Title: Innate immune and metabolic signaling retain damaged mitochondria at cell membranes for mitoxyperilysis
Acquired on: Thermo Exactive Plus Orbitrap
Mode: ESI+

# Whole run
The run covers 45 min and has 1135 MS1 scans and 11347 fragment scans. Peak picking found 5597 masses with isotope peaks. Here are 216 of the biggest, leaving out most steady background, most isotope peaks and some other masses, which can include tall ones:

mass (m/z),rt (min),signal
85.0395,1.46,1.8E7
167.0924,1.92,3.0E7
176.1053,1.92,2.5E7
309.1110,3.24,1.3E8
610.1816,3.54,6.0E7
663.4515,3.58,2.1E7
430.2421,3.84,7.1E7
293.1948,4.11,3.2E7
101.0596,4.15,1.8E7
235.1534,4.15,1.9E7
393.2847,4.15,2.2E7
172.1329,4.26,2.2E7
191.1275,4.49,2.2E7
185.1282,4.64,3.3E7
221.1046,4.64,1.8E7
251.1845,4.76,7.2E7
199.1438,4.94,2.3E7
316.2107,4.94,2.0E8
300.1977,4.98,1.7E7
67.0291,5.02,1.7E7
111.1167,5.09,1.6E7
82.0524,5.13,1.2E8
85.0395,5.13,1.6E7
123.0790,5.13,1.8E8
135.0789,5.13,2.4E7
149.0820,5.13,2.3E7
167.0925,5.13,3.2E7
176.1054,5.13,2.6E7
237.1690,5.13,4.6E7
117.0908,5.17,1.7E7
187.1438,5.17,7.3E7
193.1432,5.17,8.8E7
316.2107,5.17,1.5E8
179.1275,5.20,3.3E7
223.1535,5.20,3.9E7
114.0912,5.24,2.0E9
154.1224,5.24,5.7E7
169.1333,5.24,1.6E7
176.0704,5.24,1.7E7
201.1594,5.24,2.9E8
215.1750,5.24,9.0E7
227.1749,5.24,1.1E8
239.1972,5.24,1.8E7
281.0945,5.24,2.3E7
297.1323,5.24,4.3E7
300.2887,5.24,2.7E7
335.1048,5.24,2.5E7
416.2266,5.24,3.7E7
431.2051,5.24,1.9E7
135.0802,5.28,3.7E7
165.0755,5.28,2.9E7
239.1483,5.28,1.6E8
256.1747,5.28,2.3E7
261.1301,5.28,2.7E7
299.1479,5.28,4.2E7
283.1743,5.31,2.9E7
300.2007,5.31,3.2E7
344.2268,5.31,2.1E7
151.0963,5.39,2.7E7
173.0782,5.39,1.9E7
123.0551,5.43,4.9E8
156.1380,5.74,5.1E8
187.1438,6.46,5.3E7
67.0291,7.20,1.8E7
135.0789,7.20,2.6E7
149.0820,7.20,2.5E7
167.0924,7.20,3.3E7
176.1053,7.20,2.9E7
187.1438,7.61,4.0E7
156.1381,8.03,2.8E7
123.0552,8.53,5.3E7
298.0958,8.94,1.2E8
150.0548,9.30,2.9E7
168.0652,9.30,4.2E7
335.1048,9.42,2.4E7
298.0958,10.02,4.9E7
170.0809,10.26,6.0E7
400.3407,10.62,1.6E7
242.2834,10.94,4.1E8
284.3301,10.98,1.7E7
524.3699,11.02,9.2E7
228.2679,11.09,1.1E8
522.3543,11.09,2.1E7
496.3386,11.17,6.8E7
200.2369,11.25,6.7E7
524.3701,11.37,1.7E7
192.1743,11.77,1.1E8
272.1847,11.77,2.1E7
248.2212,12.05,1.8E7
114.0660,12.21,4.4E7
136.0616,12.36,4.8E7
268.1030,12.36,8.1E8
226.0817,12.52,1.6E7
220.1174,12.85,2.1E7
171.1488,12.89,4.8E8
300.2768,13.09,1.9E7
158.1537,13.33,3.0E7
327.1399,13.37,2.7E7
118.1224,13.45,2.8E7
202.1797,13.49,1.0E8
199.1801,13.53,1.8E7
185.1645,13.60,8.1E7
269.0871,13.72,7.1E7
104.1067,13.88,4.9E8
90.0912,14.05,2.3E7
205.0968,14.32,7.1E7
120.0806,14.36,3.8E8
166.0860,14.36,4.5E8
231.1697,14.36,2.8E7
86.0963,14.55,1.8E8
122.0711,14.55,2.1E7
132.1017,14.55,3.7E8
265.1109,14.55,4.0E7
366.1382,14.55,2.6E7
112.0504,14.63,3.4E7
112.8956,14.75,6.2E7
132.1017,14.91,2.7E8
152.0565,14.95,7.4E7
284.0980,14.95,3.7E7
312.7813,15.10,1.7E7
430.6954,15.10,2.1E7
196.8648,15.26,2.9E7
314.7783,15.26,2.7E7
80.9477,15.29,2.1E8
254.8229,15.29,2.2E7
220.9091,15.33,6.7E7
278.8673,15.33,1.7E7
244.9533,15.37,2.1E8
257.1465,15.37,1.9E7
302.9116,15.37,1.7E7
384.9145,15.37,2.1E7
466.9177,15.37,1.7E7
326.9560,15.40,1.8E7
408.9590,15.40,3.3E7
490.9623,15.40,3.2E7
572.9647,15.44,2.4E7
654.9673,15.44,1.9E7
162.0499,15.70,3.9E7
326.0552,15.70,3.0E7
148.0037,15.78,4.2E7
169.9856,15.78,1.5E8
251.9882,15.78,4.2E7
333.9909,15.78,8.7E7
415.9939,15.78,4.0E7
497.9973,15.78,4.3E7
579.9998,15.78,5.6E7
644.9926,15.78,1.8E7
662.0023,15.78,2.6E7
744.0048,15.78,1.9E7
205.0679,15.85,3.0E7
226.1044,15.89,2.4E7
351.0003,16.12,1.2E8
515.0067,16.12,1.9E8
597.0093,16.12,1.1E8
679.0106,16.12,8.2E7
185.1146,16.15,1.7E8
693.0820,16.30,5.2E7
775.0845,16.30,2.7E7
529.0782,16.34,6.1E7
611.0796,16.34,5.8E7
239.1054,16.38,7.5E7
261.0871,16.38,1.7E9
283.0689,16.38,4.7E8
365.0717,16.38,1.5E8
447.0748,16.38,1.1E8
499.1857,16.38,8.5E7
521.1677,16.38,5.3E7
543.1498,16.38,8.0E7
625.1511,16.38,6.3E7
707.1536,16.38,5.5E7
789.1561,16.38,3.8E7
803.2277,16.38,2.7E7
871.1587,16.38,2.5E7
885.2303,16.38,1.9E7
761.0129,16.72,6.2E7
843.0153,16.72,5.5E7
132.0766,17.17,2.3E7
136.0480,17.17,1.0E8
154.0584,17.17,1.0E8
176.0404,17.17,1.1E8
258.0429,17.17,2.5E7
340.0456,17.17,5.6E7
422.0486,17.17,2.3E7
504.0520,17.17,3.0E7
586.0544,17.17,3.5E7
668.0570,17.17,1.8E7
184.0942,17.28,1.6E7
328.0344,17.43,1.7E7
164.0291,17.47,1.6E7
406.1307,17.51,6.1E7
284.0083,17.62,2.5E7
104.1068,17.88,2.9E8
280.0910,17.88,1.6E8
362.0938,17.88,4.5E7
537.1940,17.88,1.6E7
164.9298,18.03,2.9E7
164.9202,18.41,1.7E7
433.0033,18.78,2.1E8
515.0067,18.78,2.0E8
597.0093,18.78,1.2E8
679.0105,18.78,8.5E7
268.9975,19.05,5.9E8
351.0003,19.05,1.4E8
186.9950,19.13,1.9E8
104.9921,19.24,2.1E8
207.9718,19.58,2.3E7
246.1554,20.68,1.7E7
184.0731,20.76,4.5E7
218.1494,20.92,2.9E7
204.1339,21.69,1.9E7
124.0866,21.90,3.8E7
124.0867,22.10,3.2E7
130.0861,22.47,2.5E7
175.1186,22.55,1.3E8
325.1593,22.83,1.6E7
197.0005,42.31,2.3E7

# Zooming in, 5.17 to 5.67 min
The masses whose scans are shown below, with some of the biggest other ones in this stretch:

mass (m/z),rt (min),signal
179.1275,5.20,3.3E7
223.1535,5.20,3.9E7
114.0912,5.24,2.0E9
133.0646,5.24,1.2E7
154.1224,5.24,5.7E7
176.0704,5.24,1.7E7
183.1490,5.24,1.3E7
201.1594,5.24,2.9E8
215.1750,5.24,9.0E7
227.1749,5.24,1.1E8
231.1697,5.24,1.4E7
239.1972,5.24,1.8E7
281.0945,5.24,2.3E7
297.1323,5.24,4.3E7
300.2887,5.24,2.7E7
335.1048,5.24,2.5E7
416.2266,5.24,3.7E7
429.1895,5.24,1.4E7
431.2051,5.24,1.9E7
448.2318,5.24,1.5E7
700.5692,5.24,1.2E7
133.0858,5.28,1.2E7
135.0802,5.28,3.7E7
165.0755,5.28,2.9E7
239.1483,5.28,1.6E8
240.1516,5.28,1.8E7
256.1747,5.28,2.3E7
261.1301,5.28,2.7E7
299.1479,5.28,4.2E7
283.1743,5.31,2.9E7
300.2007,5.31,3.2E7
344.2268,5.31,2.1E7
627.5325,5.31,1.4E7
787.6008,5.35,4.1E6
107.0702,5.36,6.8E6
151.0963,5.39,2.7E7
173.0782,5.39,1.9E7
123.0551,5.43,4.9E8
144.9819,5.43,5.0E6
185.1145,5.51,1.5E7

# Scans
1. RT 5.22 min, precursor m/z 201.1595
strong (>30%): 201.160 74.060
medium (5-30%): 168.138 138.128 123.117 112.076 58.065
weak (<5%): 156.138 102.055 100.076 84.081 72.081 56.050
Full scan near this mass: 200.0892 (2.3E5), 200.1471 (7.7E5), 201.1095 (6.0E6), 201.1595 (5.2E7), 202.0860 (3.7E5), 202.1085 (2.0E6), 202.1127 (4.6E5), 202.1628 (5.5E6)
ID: Ion C10H21N2O2+, likely [M+H]+ of C10H20N2O2; structure open. (p = 0.87).
Candidates for C10H20N2O2 [M+H]+, with the chance of each:
- N-(1-hydroxy-2,2,6,6-tetramethylpiperidin-4-yl)formamide, CC1(C)CC(NC=O)CC(C)(C)N1O (62%)
- not listed (38%)

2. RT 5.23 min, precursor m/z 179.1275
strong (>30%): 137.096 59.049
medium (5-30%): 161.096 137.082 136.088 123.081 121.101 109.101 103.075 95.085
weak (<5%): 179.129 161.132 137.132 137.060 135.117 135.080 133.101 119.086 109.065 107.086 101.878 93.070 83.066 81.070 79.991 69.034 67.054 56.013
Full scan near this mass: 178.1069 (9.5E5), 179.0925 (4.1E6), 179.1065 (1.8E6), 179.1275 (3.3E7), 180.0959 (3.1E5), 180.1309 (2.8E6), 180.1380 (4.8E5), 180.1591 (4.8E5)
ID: Ion C8H19O4+, likely [M+H]+ of C8H18O4; structure open. (p = 0.93). Class: Organooxygen compounds.
Candidates for C8H18O4 [M+H]+, with the chance of each:
- 2-(2-(2-ethoxyethoxy)ethoxy)ethanol, COCCOCCOCCOC (24%)
- not listed (76%)

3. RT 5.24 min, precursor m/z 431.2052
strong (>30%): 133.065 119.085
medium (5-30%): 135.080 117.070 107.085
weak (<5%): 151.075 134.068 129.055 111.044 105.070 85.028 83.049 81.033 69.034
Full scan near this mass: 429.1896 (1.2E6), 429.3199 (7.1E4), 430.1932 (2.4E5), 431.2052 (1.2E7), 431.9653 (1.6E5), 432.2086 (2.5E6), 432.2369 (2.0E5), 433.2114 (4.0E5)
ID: Best ion formula, uncertain: C24H31O7+. (p = 0.58)

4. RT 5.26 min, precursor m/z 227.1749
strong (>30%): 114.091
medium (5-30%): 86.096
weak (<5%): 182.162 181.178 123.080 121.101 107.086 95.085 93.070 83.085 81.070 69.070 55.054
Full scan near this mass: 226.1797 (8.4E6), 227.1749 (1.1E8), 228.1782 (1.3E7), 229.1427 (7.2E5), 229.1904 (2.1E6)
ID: Ion formula C12H23N2O2+; adduct and structure open. (p = 0.99)

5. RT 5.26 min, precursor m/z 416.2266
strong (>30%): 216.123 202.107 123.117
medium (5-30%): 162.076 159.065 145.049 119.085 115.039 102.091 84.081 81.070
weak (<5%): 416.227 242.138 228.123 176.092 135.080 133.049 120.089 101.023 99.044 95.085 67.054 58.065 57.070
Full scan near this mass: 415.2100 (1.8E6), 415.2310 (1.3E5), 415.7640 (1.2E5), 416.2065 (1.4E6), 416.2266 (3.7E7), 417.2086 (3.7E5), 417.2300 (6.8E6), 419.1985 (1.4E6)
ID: Ion C20H34NO8+, likely [M+H]+ of C20H33NO8; structure open. (p = 0.94)

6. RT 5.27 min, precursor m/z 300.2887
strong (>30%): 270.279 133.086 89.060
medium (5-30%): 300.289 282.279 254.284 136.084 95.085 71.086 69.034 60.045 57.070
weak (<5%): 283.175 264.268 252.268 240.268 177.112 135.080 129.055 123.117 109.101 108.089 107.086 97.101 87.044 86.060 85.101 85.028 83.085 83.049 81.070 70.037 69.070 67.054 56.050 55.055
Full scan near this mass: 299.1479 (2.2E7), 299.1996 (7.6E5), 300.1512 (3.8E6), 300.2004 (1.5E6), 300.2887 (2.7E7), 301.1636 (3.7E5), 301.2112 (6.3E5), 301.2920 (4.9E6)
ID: Ion formula C18H38NO2+; adduct and structure open. (p = 0.98).
Candidates, with the chance of each:
- 3-dehydro-sphinganine, CCCCCCCCCCCCCCCC(=O)C(N)CO as [M+H]+ (6%)
- N,N-bis(hydroxymethyl)hexadecan-1-amine oxide, CCCCCCCCCCCCCCCC[N+]([O-])(CO)CO as [M+H-H2O]+ (4%)
- not listed (90%)

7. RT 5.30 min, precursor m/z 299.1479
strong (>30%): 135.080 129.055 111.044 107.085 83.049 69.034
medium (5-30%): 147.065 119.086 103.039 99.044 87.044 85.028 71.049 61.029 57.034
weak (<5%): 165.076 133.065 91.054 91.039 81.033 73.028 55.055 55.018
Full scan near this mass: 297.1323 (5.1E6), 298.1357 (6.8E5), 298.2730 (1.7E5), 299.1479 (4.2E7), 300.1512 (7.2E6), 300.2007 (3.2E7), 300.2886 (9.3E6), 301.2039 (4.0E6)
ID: Ion C15H23O6+, likely [M+H]+ of C15H22O6; structure open. (p = 0.98).
Candidates for C15H22O6 [M+H]+, with the chance of each:
- Cc1ccc(C2OCC(O)C(C(O)C(O)CO)O2)cc1C (14%)
- Cc1ccc(C2OC(CO)C(O)C(C(O)CO)O2)cc1C (11%)
- Cc1ccc(C2OCC(O)C(C(O)C(O)CO)O2)c(C)c1 (5%)
- not listed (70%)

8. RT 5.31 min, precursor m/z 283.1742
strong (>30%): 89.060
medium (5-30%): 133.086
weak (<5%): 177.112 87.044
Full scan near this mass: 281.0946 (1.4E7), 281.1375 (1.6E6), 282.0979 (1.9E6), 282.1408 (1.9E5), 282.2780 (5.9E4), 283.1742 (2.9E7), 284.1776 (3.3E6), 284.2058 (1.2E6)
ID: Hexaethylene glycol, OCCOCCOCCOCCOCCOCCO; C12H26O7, [M+H]+. No standard was run. (p = 0.94). Class: Organooxygen compounds.
Candidates for C12H26O7 [M+H]+, with the chance of each:
- Hexaethylene glycol, OCCOCCOCCOCCOCCOCCO (94%)
- not listed (6%)

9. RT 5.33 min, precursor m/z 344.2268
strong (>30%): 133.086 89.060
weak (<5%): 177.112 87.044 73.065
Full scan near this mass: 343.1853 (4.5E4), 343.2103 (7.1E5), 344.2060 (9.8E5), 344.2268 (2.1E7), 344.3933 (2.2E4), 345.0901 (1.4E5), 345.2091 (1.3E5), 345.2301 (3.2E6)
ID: [M+NH4]+ of C14H30O8: heptaethylene glycol, OCCOCCOCCOCCOCCOCCOCCO, or an isomer much like it. (p = 0.96). Class: Organooxygen compounds.
Candidates for C14H30O8 [M+NH4]+, with the chance of each:
- heptaethylene glycol, OCCOCCOCCOCCOCCOCCOCCO (47%)
- not listed (53%)

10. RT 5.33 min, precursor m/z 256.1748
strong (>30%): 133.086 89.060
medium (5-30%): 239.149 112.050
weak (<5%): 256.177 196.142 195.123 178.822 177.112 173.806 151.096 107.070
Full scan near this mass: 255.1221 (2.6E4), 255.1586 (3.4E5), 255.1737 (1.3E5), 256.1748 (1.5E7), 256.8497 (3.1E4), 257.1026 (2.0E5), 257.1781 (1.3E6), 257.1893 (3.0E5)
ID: Likely pentaethylene glycol, OCCOCCOCCOCCOCCO or a close isomer (C10H22O6, [M+NH4]+). (p = 0.72). Class: Organooxygen compounds.
Candidates for C10H22O6 [M+NH4]+, with the chance of each:
- pentaethylene glycol, OCCOCCOCCOCCOCCO (44%)
- not listed (56%)

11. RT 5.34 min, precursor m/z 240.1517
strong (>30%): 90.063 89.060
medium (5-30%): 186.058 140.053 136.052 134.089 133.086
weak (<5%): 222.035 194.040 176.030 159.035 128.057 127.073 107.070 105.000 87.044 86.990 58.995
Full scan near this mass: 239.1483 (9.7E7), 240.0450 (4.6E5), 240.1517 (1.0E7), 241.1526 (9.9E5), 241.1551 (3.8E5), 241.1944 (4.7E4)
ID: Ion C10H23O6+, likely [M+H]+ of C10H22O6; structure open. The selected precursor is its M+1 isotope peak. (p = 0.84)

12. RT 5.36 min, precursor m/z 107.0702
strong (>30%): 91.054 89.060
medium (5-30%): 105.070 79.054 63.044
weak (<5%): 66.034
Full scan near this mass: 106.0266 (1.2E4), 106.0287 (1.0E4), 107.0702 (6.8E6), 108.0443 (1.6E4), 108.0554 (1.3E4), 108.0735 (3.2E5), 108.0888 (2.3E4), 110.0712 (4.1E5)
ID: Neutral losses: H2O to 89.060. Tentatively Diethylene glycol, OCCOCCO (C4H10O3, [M+H]+). (p = 0.64). Class: Organooxygen compounds. This scan alone may not settle the call.
Candidates for C4H10O3 [M+H]+, with the chance of each:
- Diethylene glycol, OCCOCCO (64%)
- not listed (36%)

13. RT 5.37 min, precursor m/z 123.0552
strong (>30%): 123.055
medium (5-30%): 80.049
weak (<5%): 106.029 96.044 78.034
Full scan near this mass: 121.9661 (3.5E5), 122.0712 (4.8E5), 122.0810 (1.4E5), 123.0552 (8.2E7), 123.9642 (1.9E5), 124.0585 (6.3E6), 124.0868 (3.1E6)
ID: Neutral losses: HCN to 96.044, HNCO to 80.049. [M+H]+ of C6H6N2O, probably Nicotinamide, NC(=O)c1cccnc1. (p = 0.76). Class: Pyridines and derivatives.
Candidates for C6H6N2O [M+H]+, with the chance of each:
- Nicotinamide, NC(=O)c1cccnc1 (76%)
- not listed (24%)

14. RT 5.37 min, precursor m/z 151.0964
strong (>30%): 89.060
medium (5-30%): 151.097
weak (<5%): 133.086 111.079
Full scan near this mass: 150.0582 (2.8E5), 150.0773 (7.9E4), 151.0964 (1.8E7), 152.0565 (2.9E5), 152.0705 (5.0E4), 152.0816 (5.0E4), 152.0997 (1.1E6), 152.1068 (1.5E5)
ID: Ion C6H15O4+, likely [M+H]+ of C6H14O4; structure open. (p = 0.72).
Candidates for C6H14O4 [M+H]+, with the chance of each:
- Triethylene glycol, OCCOCCOCCO (39%)
- not listed (61%)

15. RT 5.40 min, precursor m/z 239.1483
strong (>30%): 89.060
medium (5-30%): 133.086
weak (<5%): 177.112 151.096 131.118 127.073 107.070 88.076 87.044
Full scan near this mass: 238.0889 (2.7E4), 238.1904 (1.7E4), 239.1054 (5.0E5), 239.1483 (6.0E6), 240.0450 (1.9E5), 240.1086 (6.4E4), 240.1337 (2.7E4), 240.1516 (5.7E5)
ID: Appears at about the same time as scan 10, and together they fit one molecule, C10H22O6, as [M+NH4]+ there and [M+H]+ here. [M+H]+ of C10H22O6, probably pentaethylene glycol, OCCOCCOCCOCCOCCO. (p = 0.89). Class: Organooxygen compounds.
Candidates for C10H22O6 [M+H]+, with the chance of each:
- pentaethylene glycol, OCCOCCOCCOCCOCCO (89%)
- not listed (11%)

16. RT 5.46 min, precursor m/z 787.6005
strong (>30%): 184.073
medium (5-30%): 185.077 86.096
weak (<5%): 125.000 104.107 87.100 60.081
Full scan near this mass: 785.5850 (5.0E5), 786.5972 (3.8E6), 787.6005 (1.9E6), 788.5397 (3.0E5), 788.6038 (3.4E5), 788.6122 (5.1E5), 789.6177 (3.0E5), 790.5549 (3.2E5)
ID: Ion formula C44H85NO8P+; adduct and structure open. (p = 0.92) Class: Glycerophospholipids. The selected precursor is its M+1 isotope peak.

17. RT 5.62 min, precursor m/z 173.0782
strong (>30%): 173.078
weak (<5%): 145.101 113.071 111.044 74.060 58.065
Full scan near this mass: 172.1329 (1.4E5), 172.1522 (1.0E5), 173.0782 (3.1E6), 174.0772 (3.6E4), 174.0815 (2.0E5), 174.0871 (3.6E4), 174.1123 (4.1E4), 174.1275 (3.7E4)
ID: This mass peaks at the same time as that of scan 14, and together they fit one molecule, C6H14O4, as [M+H]+ there and [M+Na]+ here. The ion is then C6H14NaO4+.

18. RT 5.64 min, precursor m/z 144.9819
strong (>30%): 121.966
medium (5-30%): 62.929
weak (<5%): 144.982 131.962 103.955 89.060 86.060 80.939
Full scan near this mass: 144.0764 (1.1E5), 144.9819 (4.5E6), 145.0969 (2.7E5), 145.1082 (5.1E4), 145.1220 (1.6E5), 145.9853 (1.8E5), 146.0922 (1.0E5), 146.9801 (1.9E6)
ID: Likely inorganic or metal-containing ion. (p = 0.80)

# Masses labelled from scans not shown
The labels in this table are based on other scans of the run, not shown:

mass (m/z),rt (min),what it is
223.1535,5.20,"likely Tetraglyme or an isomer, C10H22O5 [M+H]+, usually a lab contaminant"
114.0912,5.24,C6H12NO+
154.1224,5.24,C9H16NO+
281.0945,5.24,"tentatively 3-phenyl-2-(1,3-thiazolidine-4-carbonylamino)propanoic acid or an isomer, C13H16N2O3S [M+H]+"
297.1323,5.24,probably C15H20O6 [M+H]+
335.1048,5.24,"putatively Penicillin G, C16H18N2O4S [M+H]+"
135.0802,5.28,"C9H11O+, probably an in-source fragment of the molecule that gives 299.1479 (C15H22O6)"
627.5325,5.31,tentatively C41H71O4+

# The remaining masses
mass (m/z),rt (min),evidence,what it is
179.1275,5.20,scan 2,probably C8H18O4 [M+H]+
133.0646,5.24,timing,probably an in-source fragment of the molecule that gives 431.2051 (tentatively C24H31O7+)
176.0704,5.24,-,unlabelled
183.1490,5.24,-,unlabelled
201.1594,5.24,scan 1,probably C10H20N2O2 [M+H]+
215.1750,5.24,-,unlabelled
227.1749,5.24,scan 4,C12H23N2O2+
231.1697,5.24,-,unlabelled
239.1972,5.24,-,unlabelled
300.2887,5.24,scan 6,C18H38NO2+
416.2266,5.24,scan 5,probably C20H33NO8 [M+H]+
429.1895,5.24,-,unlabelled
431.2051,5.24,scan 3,tentatively C24H31O7+
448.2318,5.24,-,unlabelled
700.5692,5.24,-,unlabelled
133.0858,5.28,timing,"probably an in-source fragment of the molecule that gives 239.1483 (likely pentaethylene glycol), usually a lab contaminant"
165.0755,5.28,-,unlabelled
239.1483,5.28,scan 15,"likely pentaethylene glycol, C10H22O6 [M+H]+, usually a lab contaminant"
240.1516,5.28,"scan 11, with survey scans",probably an isotope peak of 239.1483
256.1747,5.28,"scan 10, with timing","probably [M+NH4]+ of the molecule that gives 239.1483 (likely pentaethylene glycol), usually a lab contaminant"
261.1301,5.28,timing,"probably [M+Na]+ of the molecule that gives 239.1483 (likely pentaethylene glycol), usually a lab contaminant"
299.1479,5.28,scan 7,probably C15H22O6 [M+H]+
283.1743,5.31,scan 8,"Hexaethylene glycol, C12H26O7 [M+H]+, usually a lab contaminant"
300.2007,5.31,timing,"probably [M+NH4]+ of the molecule that gives 283.1743 (Hexaethylene glycol), usually a lab contaminant"
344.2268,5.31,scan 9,"heptaethylene glycol or an isomer, C14H30O8 [M+NH4]+, usually a lab contaminant"
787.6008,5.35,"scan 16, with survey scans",probably an isotope peak of 786.5974
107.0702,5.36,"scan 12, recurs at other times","tentatively Diethylene glycol, C4H10O3 [M+H]+, usually a lab contaminant (perhaps background, or a peak's tail)"
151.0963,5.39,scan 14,probably C6H14O4 [M+H]+
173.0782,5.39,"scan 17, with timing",probably [M+Na]+ of the molecule that gives 151.0963 (C6H14O4)
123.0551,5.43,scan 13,"likely Nicotinamide, C6H6N2O [M+H]+"
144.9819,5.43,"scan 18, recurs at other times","probably an inorganic or metal-containing ion (perhaps background, or a peak's tail)"
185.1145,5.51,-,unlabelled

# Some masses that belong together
- At 5.28 min, 4 masses probably come from one molecule, likely pentaethylene glycol (C10H22O6), usually a lab contaminant: 239.1483 [M+H]+, 261.1301 [M+Na]+, 256.1747 [M+NH4]+ and 133.0858 fragment.
- At 5.28 min, 2 masses probably come from one molecule, C15H22O6: 299.1479 [M+H]+ and 135.0802 fragment.
- At 5.31 min, 2 masses probably come from one molecule, Hexaethylene glycol (C12H26O7), usually a lab contaminant: 283.1743 [M+H]+ and 300.2007 [M+NH4]+.
- At 5.39 min, 2 masses probably come from one molecule, C6H14O4: 151.0963 [M+H]+ and 173.0782 [M+Na]+.